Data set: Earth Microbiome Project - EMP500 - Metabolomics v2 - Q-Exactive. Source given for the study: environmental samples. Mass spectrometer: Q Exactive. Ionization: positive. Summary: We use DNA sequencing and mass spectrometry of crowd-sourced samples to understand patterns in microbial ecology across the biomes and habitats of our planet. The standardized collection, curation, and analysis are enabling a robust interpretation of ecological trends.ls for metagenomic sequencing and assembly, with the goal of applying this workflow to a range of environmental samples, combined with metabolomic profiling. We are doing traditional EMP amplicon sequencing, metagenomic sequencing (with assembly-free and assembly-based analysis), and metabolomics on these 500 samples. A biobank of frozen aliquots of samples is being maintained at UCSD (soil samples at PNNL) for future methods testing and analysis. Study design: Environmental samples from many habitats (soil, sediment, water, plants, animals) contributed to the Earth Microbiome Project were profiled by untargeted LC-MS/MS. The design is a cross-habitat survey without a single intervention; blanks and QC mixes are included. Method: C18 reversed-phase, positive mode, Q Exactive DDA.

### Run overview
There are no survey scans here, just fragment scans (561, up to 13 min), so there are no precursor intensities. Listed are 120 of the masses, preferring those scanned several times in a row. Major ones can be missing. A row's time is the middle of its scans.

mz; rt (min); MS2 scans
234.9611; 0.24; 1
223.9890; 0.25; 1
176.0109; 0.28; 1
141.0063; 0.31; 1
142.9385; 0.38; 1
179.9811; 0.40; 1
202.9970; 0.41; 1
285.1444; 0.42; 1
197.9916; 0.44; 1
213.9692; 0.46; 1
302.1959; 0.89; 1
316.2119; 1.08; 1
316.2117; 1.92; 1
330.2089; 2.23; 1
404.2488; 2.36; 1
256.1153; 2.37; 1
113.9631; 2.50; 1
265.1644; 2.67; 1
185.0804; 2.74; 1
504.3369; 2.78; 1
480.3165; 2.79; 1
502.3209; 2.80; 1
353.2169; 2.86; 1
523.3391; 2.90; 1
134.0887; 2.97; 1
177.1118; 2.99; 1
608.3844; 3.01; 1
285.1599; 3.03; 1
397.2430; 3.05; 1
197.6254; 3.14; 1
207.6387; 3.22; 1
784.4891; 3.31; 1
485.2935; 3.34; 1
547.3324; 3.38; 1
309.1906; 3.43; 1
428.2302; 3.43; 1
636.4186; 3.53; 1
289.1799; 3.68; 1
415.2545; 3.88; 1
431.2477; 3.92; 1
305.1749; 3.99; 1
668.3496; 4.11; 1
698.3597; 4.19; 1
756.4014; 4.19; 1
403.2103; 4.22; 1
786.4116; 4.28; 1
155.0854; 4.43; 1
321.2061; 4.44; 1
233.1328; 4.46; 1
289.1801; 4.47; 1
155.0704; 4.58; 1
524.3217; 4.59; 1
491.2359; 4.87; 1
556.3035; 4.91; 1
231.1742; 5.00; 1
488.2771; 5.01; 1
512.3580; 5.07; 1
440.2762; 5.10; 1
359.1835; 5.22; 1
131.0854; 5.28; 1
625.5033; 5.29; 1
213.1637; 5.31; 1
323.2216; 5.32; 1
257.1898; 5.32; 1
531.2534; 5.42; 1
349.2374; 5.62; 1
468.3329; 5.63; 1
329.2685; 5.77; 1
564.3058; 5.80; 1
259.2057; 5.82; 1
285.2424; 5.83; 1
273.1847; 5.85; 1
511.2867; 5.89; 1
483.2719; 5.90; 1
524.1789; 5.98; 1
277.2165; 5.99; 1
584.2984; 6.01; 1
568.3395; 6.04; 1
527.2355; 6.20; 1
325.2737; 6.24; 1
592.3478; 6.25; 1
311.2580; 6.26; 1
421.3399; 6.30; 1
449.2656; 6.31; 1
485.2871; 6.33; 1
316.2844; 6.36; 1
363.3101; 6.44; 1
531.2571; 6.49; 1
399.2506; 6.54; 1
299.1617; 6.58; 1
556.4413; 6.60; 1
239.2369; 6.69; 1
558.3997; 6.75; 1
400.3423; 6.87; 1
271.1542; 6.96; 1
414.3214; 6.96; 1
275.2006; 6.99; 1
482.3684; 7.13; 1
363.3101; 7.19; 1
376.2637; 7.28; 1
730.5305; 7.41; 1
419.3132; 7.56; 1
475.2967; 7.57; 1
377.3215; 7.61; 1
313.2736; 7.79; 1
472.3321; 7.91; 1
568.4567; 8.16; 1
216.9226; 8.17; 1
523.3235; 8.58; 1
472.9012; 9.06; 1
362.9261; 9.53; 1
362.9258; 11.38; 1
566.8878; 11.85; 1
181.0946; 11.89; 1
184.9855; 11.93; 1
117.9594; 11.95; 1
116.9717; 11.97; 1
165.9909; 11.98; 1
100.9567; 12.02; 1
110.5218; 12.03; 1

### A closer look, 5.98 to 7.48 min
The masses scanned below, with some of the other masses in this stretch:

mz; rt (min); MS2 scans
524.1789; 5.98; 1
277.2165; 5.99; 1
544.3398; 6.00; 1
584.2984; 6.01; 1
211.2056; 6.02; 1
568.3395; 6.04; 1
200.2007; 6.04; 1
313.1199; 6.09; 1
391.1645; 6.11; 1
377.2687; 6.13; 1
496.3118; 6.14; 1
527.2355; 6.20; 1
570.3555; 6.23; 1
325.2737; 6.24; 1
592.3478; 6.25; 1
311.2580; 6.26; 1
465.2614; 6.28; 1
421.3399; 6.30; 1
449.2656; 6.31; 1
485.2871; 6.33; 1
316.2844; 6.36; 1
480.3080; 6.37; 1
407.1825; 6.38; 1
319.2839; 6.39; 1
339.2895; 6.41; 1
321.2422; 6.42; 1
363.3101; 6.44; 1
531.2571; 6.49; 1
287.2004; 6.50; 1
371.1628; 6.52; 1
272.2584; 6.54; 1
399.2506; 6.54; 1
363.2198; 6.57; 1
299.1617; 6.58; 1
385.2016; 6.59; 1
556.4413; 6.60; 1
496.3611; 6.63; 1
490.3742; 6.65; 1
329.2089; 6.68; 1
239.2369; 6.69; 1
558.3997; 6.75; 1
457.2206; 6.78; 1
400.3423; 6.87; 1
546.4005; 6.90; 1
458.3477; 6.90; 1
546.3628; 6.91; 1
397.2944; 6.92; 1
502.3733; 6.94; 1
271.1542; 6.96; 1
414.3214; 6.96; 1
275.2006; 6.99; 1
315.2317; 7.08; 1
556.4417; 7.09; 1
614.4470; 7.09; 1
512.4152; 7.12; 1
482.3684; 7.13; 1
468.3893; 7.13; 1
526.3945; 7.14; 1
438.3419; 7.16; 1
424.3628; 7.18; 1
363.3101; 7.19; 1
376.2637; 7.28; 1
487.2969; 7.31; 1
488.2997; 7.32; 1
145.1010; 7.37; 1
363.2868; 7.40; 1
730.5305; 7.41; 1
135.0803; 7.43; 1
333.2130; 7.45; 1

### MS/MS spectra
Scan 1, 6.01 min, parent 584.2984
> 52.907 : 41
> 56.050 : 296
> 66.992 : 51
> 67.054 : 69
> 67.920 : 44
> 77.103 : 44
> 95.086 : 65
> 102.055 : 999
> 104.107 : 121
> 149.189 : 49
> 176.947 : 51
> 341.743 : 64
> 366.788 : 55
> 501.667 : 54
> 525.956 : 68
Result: Low-mass fragments fit 104.107 C5H14NO+, 102.055 C4H8NO2+, 95.086 C7H11+, 67.054 C5H7+, 56.050 C3H6N+. Candidate ion formulas, none certain: C29H47NO9P+, score 0.42.

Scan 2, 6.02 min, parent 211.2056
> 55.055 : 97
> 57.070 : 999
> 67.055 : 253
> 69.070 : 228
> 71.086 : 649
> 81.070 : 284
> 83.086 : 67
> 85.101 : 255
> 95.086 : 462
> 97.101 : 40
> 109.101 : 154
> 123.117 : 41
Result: The ion is C14H27O+. Class: Fatty Acyls.
Annotated peaks: 55.055: C4H7+; 57.070: C4H9+; 67.055: C5H7+; 69.070: C5H9+; 71.086: C5H11+; 81.070: C6H9+; 83.086: C6H11+; 85.101: C6H13+; 95.086: C7H11+; 97.101: C7H13+; 109.101: C8H13+; 123.117: C9H15+ (loss of C5H12O)

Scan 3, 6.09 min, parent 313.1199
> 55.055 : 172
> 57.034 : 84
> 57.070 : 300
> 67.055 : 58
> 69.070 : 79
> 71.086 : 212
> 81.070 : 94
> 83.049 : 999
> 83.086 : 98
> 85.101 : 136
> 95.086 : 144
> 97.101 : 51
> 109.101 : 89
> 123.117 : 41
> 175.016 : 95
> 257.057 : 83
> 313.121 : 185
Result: Candidate ion formulas, none certain: C15H22O5P+, score 0.58; C16H22ClO4+, score 0.14. Top candidate: [M+H]+ of C15H21O5P. Under C15H22O5P+: fragment formulas: 257.057 C11H14O5P+, 175.016 C6H8O4P+, 123.117 C9H15+, 109.101 C8H13+, 97.101 C7H13+, 95.086 C7H11+, 85.101 C6H13+, 83.086 C6H11+, 83.049 C5H7O+, 81.070 C6H9+, 71.086 C5H11+, 69.070 C5H9+, 67.055 C5H7+, 57.070 C4H9+, 57.034 C3H5O+, 55.055 C4H7+.

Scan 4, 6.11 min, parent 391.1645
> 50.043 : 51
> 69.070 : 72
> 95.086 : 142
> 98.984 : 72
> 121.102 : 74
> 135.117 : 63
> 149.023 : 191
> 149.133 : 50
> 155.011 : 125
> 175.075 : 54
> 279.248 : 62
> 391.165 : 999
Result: Best ion formula, uncertain: C20H29ClNaO4+.
Ranked candidates for C20H29ClO4 [M+Na]+: 0.48 Arildone, CCC(=O)C(CCCCCCOc1ccc(OC)cc1Cl)C(=O)CC; 0.52 none of these
Annotated peaks: 69.070: C5H9+; 95.086: C7H11+; 121.102: C9H13+; 135.117: C10H15+; 149.023: C8H5O3+; 149.133: C11H17+; 175.075: C11H11O2+; 391.165: precursor

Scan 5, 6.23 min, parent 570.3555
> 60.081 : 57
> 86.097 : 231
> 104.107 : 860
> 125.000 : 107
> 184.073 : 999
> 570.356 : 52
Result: Lipid: LPC 22:5 (C30H52NO7P, [M+H]+). Double-bond position and branching are not determined.
Annotated peaks: 60.081: C3H10N+; 86.097: C5H12N+; 104.107: C5H14NO+; 125.000: C2H6O4P+; 184.073: C5H15NO4P+; 570.356: precursor

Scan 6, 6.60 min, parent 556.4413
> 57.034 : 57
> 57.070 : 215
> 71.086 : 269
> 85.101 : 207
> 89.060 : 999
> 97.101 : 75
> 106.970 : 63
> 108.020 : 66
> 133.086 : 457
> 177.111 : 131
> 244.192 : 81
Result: Likely Octaethylene glycol monododecyl ether, CCCCCCCCCCCCOCCOCCOCCOCCOCCOCCOCCOCCO or a close isomer (C28H58O9, [M+NH4]+).
Annotated peaks: 57.034: C3H5O+; 57.070: C4H9+; 71.086: C5H11+; 85.101: C6H13+; 89.060: C4H9O2+; 97.101: C7H13+; 133.086: C6H13O3+; 177.111: C8H17O4+

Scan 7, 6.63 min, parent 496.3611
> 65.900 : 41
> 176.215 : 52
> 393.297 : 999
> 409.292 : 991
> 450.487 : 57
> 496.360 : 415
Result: Best ion formula, uncertain: C26H51NNaO6+.
Annotated peaks: 393.297: C22H42NaO4+; 409.292: C22H42NaO5+ (loss of C4H9NO); 496.360: precursor

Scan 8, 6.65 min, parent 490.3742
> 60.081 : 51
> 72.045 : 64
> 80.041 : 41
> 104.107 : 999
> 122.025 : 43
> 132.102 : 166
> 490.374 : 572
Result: The ion is C26H52NO7+.
Annotated peaks: 60.081: C3H10N+; 72.045: C3H6NO+; 104.107: C5H14NO+; 132.102: C6H14NO2+; 490.374: precursor

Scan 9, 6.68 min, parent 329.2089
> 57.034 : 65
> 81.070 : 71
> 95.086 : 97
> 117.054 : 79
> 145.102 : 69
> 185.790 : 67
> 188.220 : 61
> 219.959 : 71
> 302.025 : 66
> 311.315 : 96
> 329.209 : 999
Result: Best ion formula, uncertain: C19H30NaO3+. This scan alone may not settle the call.
Ranked candidates for C19H30O3 [M+Na]+: 0.21 CC12CC(O)C3C(CCC4CC(O)CCC43C)C1CCC2=O; 0.04 CC12CCC3C(CC(O)C4CC(O)CCC43C)C1CCC2=O; 0.75 none of these
Annotated peaks: 57.034: C3H5O+; 81.070: C6H9+; 95.086: C7H11+; 117.054: C5H9O3+; 145.102: C11H13+; 329.209: precursor

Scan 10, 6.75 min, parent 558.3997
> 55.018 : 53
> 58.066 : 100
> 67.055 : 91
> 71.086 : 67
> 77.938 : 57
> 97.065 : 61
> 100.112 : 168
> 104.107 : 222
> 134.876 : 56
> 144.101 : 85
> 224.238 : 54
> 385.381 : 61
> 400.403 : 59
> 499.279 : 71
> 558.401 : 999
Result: Best ion formula, uncertain: C30H56NO8+. Another ion of the same compound would help confirm this.
Annotated peaks: 55.018: C3H3O+; 67.055: C5H7+; 71.086: C5H11+; 97.065: C6H9O+; 224.238: C15H30N+; 558.401: precursor

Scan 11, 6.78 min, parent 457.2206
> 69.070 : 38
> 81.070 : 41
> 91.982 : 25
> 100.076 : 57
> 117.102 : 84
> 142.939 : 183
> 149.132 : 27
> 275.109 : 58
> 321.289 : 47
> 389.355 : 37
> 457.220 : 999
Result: Low-mass fragments fit 117.102 C5H13N2O+, 100.076 C5H10NO+, 81.070 C6H9+, 69.070 C5H9+.

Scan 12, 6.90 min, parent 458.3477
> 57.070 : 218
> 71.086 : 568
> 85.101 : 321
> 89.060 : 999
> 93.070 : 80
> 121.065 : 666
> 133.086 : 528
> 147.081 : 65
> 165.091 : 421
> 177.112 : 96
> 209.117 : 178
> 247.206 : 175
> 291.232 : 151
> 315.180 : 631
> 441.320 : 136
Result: C25H48NO6+; most likely C25H44O6 as [M+NH4]+. No structure assigned.
Ranked candidates for C25H44O6 [M+NH4]+: 0.28 CCCCCCC(C)(C)c1ccc(OCCOCCOCCOCCOCCO)cc1; 0.14 CCCCCCCCCc1ccc(OCCOCCOCCOCCOCCO)cc1; 0.58 none of these
Annotated peaks: 57.070: C4H9+; 71.086: C5H11+; 85.101: C6H13+; 93.070: C7H9+; 121.065: C8H9O+; 147.081: C10H11O+; 165.091: C10H13O2+; 209.117: C12H17O3+; 247.206: C17H27O+; 315.180: C16H27O6+; 441.320: C25H45O6+ (loss of NH3)

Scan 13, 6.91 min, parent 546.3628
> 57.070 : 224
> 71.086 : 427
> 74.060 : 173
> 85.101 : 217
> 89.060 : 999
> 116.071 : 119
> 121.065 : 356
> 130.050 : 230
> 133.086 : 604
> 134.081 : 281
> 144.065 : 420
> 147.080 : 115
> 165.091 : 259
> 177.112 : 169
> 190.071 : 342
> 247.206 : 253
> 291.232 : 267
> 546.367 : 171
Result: Best ion formula, uncertain: C28H52NO9+.
Annotated peaks: 57.070: C4H9+; 71.086: C5H11+; 85.101: C6H13+; 89.060: C4H9O2+; 121.065: C8H9O+; 133.086: C6H13O3+; 147.080: C10H11O+; 165.091: C10H13O2+; 177.112: C8H17O4+; 190.071: C7H12NO5+; 247.206: C17H27O+; 291.232: C19H31O2+; 546.367: precursor

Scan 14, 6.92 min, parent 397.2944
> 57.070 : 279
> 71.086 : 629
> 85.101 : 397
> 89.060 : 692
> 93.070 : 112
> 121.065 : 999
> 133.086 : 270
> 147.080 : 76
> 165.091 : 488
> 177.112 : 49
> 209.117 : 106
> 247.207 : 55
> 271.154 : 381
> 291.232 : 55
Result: C23H41O5+; most likely C23H40O5 as [M+H]+. No structure assigned.
Ranked candidates for C23H40O5 [M+H]+: 0.17 CCCCCCC(C)(C)c1ccc(OCCOCCOCCOCCO)cc1; 0.15 nonoxynol 4, CCCCCCCCCc1ccc(OCCOCCOCCOCCO)cc1; 0.68 none of these
Annotated peaks: 57.070: C4H9+; 71.086: C5H11+; 85.101: C6H13+; 93.070: C7H9+; 121.065: C8H9O+; 147.080: C10H11O+; 165.091: C10H13O2+; 209.117: C12H17O3+; 247.207: C17H27O+; 271.154: C14H23O5+; 291.232: C19H31O2+

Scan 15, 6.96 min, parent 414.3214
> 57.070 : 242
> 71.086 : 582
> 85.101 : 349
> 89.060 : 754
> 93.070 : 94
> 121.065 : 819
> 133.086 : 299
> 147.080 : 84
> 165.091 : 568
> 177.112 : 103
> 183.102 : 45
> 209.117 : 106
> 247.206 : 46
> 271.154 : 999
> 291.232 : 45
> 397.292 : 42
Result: Appears at about the same time as scan 14, and together they fit one molecule, C23H40O5, as [M+H]+ there and [M+NH4]+ here. The ion is then C23H44NO5+.
Annotated peaks: 57.070: C4H9+; 71.086: C5H11+; 85.101: C6H13+; 93.070: C7H9+; 121.065: C8H9O+; 147.080: C10H11O+; 165.091: C10H13O2+; 183.102: C10H15O3+; 209.117: C12H17O3+; 271.154: C14H23O5+

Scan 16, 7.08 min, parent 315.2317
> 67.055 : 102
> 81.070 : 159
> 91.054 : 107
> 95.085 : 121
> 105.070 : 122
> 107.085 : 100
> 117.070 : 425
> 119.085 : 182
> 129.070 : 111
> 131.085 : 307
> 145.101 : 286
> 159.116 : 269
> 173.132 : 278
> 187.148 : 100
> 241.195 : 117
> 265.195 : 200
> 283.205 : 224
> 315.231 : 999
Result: A weak lead: FA 20:5;O methyl ester, C21H32O3, [M+H-H2O]+.
Annotated peaks: 67.055: C5H7+; 81.070: C6H9+; 91.054: C7H7+; 95.085: C7H11+; 105.070: C8H9+; 107.085: C8H11+; 117.070: C9H9+; 119.085: C9H11+; 129.070: C10H9+; 131.085: C10H11+; 145.101: C11H13+; 159.116: C12H15+; 173.132: C13H17+; 187.148: C14H19+; 241.195: C18H25+ (loss of C3H6O2); 265.195: C20H25+; 283.205: C20H27O+ (loss of CH4O); 315.231: precursor

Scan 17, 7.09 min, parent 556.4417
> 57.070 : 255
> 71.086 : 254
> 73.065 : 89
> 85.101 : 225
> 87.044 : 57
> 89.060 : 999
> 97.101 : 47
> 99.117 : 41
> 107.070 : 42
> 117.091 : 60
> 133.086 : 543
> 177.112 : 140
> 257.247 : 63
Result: Likely Octaethylene glycol monododecyl ether, CCCCCCCCCCCCOCCOCCOCCOCCOCCOCCOCCOCCO or a close isomer (C28H58O9, [M+NH4]+).
Annotated peaks: 57.070: C4H9+; 71.086: C5H11+; 73.065: C4H9O+; 85.101: C6H13+; 87.044: C4H7O2+; 89.060: C4H9O2+; 97.101: C7H13+; 99.117: C7H15+; 107.070: C4H11O3+; 117.091: C6H13O2+; 133.086: C6H13O3+; 177.112: C8H17O4+; 257.247: C16H33O2+

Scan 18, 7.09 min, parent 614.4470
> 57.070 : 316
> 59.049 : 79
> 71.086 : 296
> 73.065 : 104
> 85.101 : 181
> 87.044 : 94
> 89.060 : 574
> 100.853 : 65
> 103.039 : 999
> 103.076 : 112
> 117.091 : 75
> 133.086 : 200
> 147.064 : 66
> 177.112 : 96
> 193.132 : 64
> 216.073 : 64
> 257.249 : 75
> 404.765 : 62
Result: Likely CCCCCCCCCCCCOCCOCCOCCOCCOCCOCCOCCOCCOCC(=O)O or a close isomer (C30H60O11, [M+NH4]+). Class: Carboxylic acids and derivatives.
Annotated peaks: 57.070: C4H9+; 59.049: C3H7O+; 71.086: C5H11+; 73.065: C4H9O+; 85.101: C6H13+; 87.044: C4H7O2+; 89.060: C4H9O2+; 103.039: C4H7O3+; 103.076: C5H11O2+; 117.091: C6H13O2+; 133.086: C6H13O3+; 147.064: C6H11O4+; 177.112: C8H17O4+

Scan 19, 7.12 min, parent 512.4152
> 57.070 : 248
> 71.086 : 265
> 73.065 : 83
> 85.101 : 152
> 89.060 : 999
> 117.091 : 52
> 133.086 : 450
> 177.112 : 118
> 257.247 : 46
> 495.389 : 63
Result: Tentatively Dodecylheptaglycol, CCCCCCCCCCCCOCCOCCOCCOCCOCCOCCOCCO or a related isomer (C26H54O8, [M+NH4]+).
Annotated peaks: 57.070: C4H9+; 71.086: C5H11+; 73.065: C4H9O+; 85.101: C6H13+; 89.060: C4H9O2+; 117.091: C6H13O2+; 133.086: C6H13O3+; 177.112: C8H17O4+; 257.247: C16H33O2+; 495.389: C26H55O8+ (loss of NH3)

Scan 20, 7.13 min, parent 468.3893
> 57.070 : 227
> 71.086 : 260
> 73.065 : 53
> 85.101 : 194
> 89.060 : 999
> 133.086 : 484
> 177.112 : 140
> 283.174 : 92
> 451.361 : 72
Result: Tentatively Hexaethylene glycol monododecyl ether, CCCCCCCCCCCCOCCOCCOCCOCCOCCOCCO or a related isomer (C24H50O7, [M+NH4]+).
Annotated peaks: 57.070: C4H9+; 71.086: C5H11+; 73.065: C4H9O+; 85.101: C6H13+; 283.174: C12H27O7+

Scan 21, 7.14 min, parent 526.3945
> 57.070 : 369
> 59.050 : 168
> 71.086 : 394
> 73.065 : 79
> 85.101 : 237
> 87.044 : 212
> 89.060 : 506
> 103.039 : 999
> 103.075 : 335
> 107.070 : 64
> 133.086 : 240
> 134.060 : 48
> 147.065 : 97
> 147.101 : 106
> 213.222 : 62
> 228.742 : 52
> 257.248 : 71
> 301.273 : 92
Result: Tentatively CCCCCCCCCCCCOCCOCCOCCOCCOCCOCCOCC(=O)O or a related isomer (C26H52O9, [M+NH4]+). Class: Carboxylic acids and derivatives.
Annotated peaks: 57.070: C4H9+; 59.050: C3H7O+; 71.086: C5H11+; 73.065: C4H9O+; 85.101: C6H13+; 87.044: C4H7O2+; 89.060: C4H9O2+; 103.039: C4H7O3+; 103.075: C5H11O2+; 107.070: C4H11O3+; 133.086: C6H13O3+; 147.065: C6H11O4+; 147.101: C7H15O3+; 213.222: C14H29O+; 257.248: C16H33O2+; 301.273: C18H37O3+

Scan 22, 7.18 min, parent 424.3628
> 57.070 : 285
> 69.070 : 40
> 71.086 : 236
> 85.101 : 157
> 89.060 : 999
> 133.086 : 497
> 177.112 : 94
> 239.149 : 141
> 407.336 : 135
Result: Tentatively Laureth-5, CCCCCCCCCCCCOCCOCCOCCOCCOCCO or a related isomer (C22H46O6, [M+NH4]+).
Annotated peaks: 57.070: C4H9+; 69.070: C5H9+; 71.086: C5H11+; 85.101: C6H13+; 239.149: C10H23O6+; 407.336: C22H47O6+ (loss of NH3)

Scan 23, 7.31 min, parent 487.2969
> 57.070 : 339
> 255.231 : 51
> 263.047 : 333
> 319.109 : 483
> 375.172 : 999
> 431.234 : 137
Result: [M+H]+ of C29H43O4P; best candidate, uncertain: CC(C)(C)c1cc2c(c(C(C)(C)C)c1)OP(=O)(O)Oc1c(cc(C(C)(C)C)cc1C(C)(C)C)C2.
Ranked candidates for C29H43O4P [M+H]+: 0.53 CC(C)(C)c1cc2c(c(C(C)(C)C)c1)OP(=O)(O)Oc1c(cc(C(C)(C)C)cc1C(C)(C)C)C2; 0.04 CC(C)(C)c1ccc2c(C(C)(C)C)c1Cc1c(C(C)(C)C)ccc(c1C(C)(C)C)OP(=O)(O)O2; 0.04 COP1(=O)Oc2c(cc(C(C)(C)C)cc2C(C)(C)C)-c2cc(C(C)(C)C)cc(C(C)(C)C)c2O1; 0.04 CC(C)(C)c1cc2c(c(C(C)(C)C)c1)Cc1c(cc(C(C)(C)C)cc1C(C)(C)C)OP(=O)(O)O2; 0.35 none of these
Annotated peaks: 57.070: C4H9+; 263.047: C13H12O4P+; 319.109: C17H20O4P+; 375.172: C21H28O4P+; 431.234: C25H36O4P+ (loss of C4H8)

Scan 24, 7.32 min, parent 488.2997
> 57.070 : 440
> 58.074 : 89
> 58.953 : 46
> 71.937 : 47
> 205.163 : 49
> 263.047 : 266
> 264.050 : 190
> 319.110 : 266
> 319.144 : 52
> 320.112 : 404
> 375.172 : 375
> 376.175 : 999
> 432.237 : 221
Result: Mass differences fit C4H8 to 432.237. Low-mass fragments fit 57.070 C4H9+.

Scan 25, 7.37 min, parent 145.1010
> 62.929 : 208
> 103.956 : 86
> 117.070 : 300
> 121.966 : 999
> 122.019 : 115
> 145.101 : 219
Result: The ion is C11H13+. This scan alone may not settle the call. Much of the strong signal is not assigned to this ion.

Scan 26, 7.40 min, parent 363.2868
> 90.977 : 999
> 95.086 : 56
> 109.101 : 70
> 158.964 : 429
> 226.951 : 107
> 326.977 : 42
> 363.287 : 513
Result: The ion is C21H40NaO3+. Another ion of the same compound would help confirm this. Much of the strong signal is not assigned to this ion.

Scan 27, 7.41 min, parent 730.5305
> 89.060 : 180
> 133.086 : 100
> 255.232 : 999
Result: Likely CCCCCCCCCCCCCC(=O)OCCOCCOCCOCCOCCOCCOCCOCCOCCOCCOCCO or a close isomer (C36H72O13, [M+NH4]+). Class: Fatty Acyls.
Annotated peaks: 89.060: C4H9O2+; 133.086: C6H13O3+; 255.232: C16H31O2+

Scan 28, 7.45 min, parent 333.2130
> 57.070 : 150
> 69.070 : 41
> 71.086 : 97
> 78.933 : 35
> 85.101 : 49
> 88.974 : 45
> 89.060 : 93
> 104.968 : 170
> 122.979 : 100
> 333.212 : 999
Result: Low-mass fragments fit 89.060 C4H9O2+, 85.101 C6H13+, 71.086 C5H11+, 69.070 C5H9+, 57.070 C4H9+. Often a marker: 89.060 (polyethylene glycol unit); isomers are possible.

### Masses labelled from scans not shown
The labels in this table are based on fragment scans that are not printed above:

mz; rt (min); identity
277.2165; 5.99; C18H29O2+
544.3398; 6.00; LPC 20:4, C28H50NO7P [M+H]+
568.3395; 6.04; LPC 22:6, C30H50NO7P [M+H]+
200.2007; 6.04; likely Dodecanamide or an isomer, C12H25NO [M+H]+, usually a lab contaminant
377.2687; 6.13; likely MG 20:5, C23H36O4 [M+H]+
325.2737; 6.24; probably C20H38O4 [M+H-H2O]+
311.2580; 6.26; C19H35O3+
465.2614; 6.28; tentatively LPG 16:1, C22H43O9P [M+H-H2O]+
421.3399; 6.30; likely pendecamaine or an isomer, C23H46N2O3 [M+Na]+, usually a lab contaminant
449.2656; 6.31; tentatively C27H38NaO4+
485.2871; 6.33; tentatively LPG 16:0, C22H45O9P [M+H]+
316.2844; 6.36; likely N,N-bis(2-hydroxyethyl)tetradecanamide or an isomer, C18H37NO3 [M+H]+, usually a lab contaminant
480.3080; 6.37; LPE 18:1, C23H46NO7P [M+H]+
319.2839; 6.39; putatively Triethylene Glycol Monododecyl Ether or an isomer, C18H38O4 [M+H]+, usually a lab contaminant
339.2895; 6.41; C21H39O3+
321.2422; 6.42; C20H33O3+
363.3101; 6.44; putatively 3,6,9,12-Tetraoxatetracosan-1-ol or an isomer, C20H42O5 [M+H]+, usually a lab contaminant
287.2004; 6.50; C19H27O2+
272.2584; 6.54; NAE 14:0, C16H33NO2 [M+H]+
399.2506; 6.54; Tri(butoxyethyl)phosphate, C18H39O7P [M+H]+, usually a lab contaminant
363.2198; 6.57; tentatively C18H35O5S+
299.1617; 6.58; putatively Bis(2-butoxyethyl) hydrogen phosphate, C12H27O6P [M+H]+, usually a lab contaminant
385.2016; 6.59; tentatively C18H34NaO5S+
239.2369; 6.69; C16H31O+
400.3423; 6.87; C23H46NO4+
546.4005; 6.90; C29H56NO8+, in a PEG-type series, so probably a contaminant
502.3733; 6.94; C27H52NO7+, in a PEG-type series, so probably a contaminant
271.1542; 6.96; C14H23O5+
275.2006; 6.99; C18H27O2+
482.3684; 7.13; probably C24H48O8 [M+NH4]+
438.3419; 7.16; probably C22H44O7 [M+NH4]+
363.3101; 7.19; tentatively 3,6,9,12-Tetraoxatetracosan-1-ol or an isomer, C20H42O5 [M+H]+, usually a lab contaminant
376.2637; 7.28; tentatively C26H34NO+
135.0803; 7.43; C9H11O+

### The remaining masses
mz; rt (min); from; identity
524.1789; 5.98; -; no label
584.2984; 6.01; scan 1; no label
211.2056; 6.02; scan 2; C14H27O+
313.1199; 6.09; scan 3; no label
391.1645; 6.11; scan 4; tentatively C20H29ClNaO4+
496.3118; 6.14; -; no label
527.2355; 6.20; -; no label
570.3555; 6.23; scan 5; LPC 22:5, C30H52NO7P [M+H]+
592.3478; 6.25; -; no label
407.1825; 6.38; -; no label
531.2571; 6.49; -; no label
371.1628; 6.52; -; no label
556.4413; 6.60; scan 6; likely Octaethylene glycol monododecyl ether or an isomer, C28H58O9 [M+NH4]+, usually a lab contaminant
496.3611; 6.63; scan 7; tentatively C26H51NNaO6+
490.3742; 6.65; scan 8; C26H52NO7+
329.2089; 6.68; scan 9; tentatively C19H30NaO3+
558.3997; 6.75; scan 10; tentatively C30H56NO8+
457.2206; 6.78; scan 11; no label
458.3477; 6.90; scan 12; probably C25H44O6 [M+NH4]+, in a PEG-type series, so probably a contaminant
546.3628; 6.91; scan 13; tentatively C28H52NO9+
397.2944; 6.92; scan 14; probably C23H40O5 [M+H]+
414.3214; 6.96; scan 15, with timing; probably [M+NH4]+ of the molecule that gives 397.2944 (C23H40O5)
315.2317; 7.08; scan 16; tentatively FA 20:5;O methyl ester, C21H32O3 [M+H-H2O]+
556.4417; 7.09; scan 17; likely Octaethylene glycol monododecyl ether or an isomer, C28H58O9 [M+NH4]+, usually a lab contaminant
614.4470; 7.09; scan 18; likely CCCCCCCCCCCCOCCOCCOCCOCCOCCOCCOCCOCCOCC(=O)O or an isomer, C30H60O11 [M+NH4]+, usually a lab contaminant
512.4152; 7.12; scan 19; tentatively Dodecylheptaglycol or an isomer, C26H54O8 [M+NH4]+, usually a lab contaminant
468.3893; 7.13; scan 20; tentatively Hexaethylene glycol monododecyl ether or an isomer, C24H50O7 [M+NH4]+, usually a lab contaminant
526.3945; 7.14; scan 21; tentatively CCCCCCCCCCCCOCCOCCOCCOCCOCCOCCOCC(=O)O or an isomer, C26H52O9 [M+NH4]+, usually a lab contaminant
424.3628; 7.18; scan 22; tentatively Laureth-5 or an isomer, C22H46O6 [M+NH4]+, usually a lab contaminant
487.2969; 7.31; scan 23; tentatively CC(C)(C)c1cc2c(c(C(C)(C)C)c1)OP(=O)(O)Oc1c(cc(C(C)(C)C)cc1C(C)(C)C)C2, C29H43O4P [M+H]+, usually a lab contaminant
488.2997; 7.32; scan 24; no label
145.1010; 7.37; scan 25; probably C11H13+ (the spectrum may be mixed)
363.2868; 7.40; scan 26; probably C21H40NaO3+ (the spectrum may be mixed)
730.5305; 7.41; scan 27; likely CCCCCCCCCCCCCC(=O)OCCOCCOCCOCCOCCOCCOCCOCCOCCOCCOCCO or an isomer, C36H72O13 [M+NH4]+, usually a lab contaminant
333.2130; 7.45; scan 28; no label

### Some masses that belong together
- At 6.92 min, 2 masses probably come from one molecule, C23H40O5: 397.2944 [M+H]+ and 414.3214 [M+NH4]+.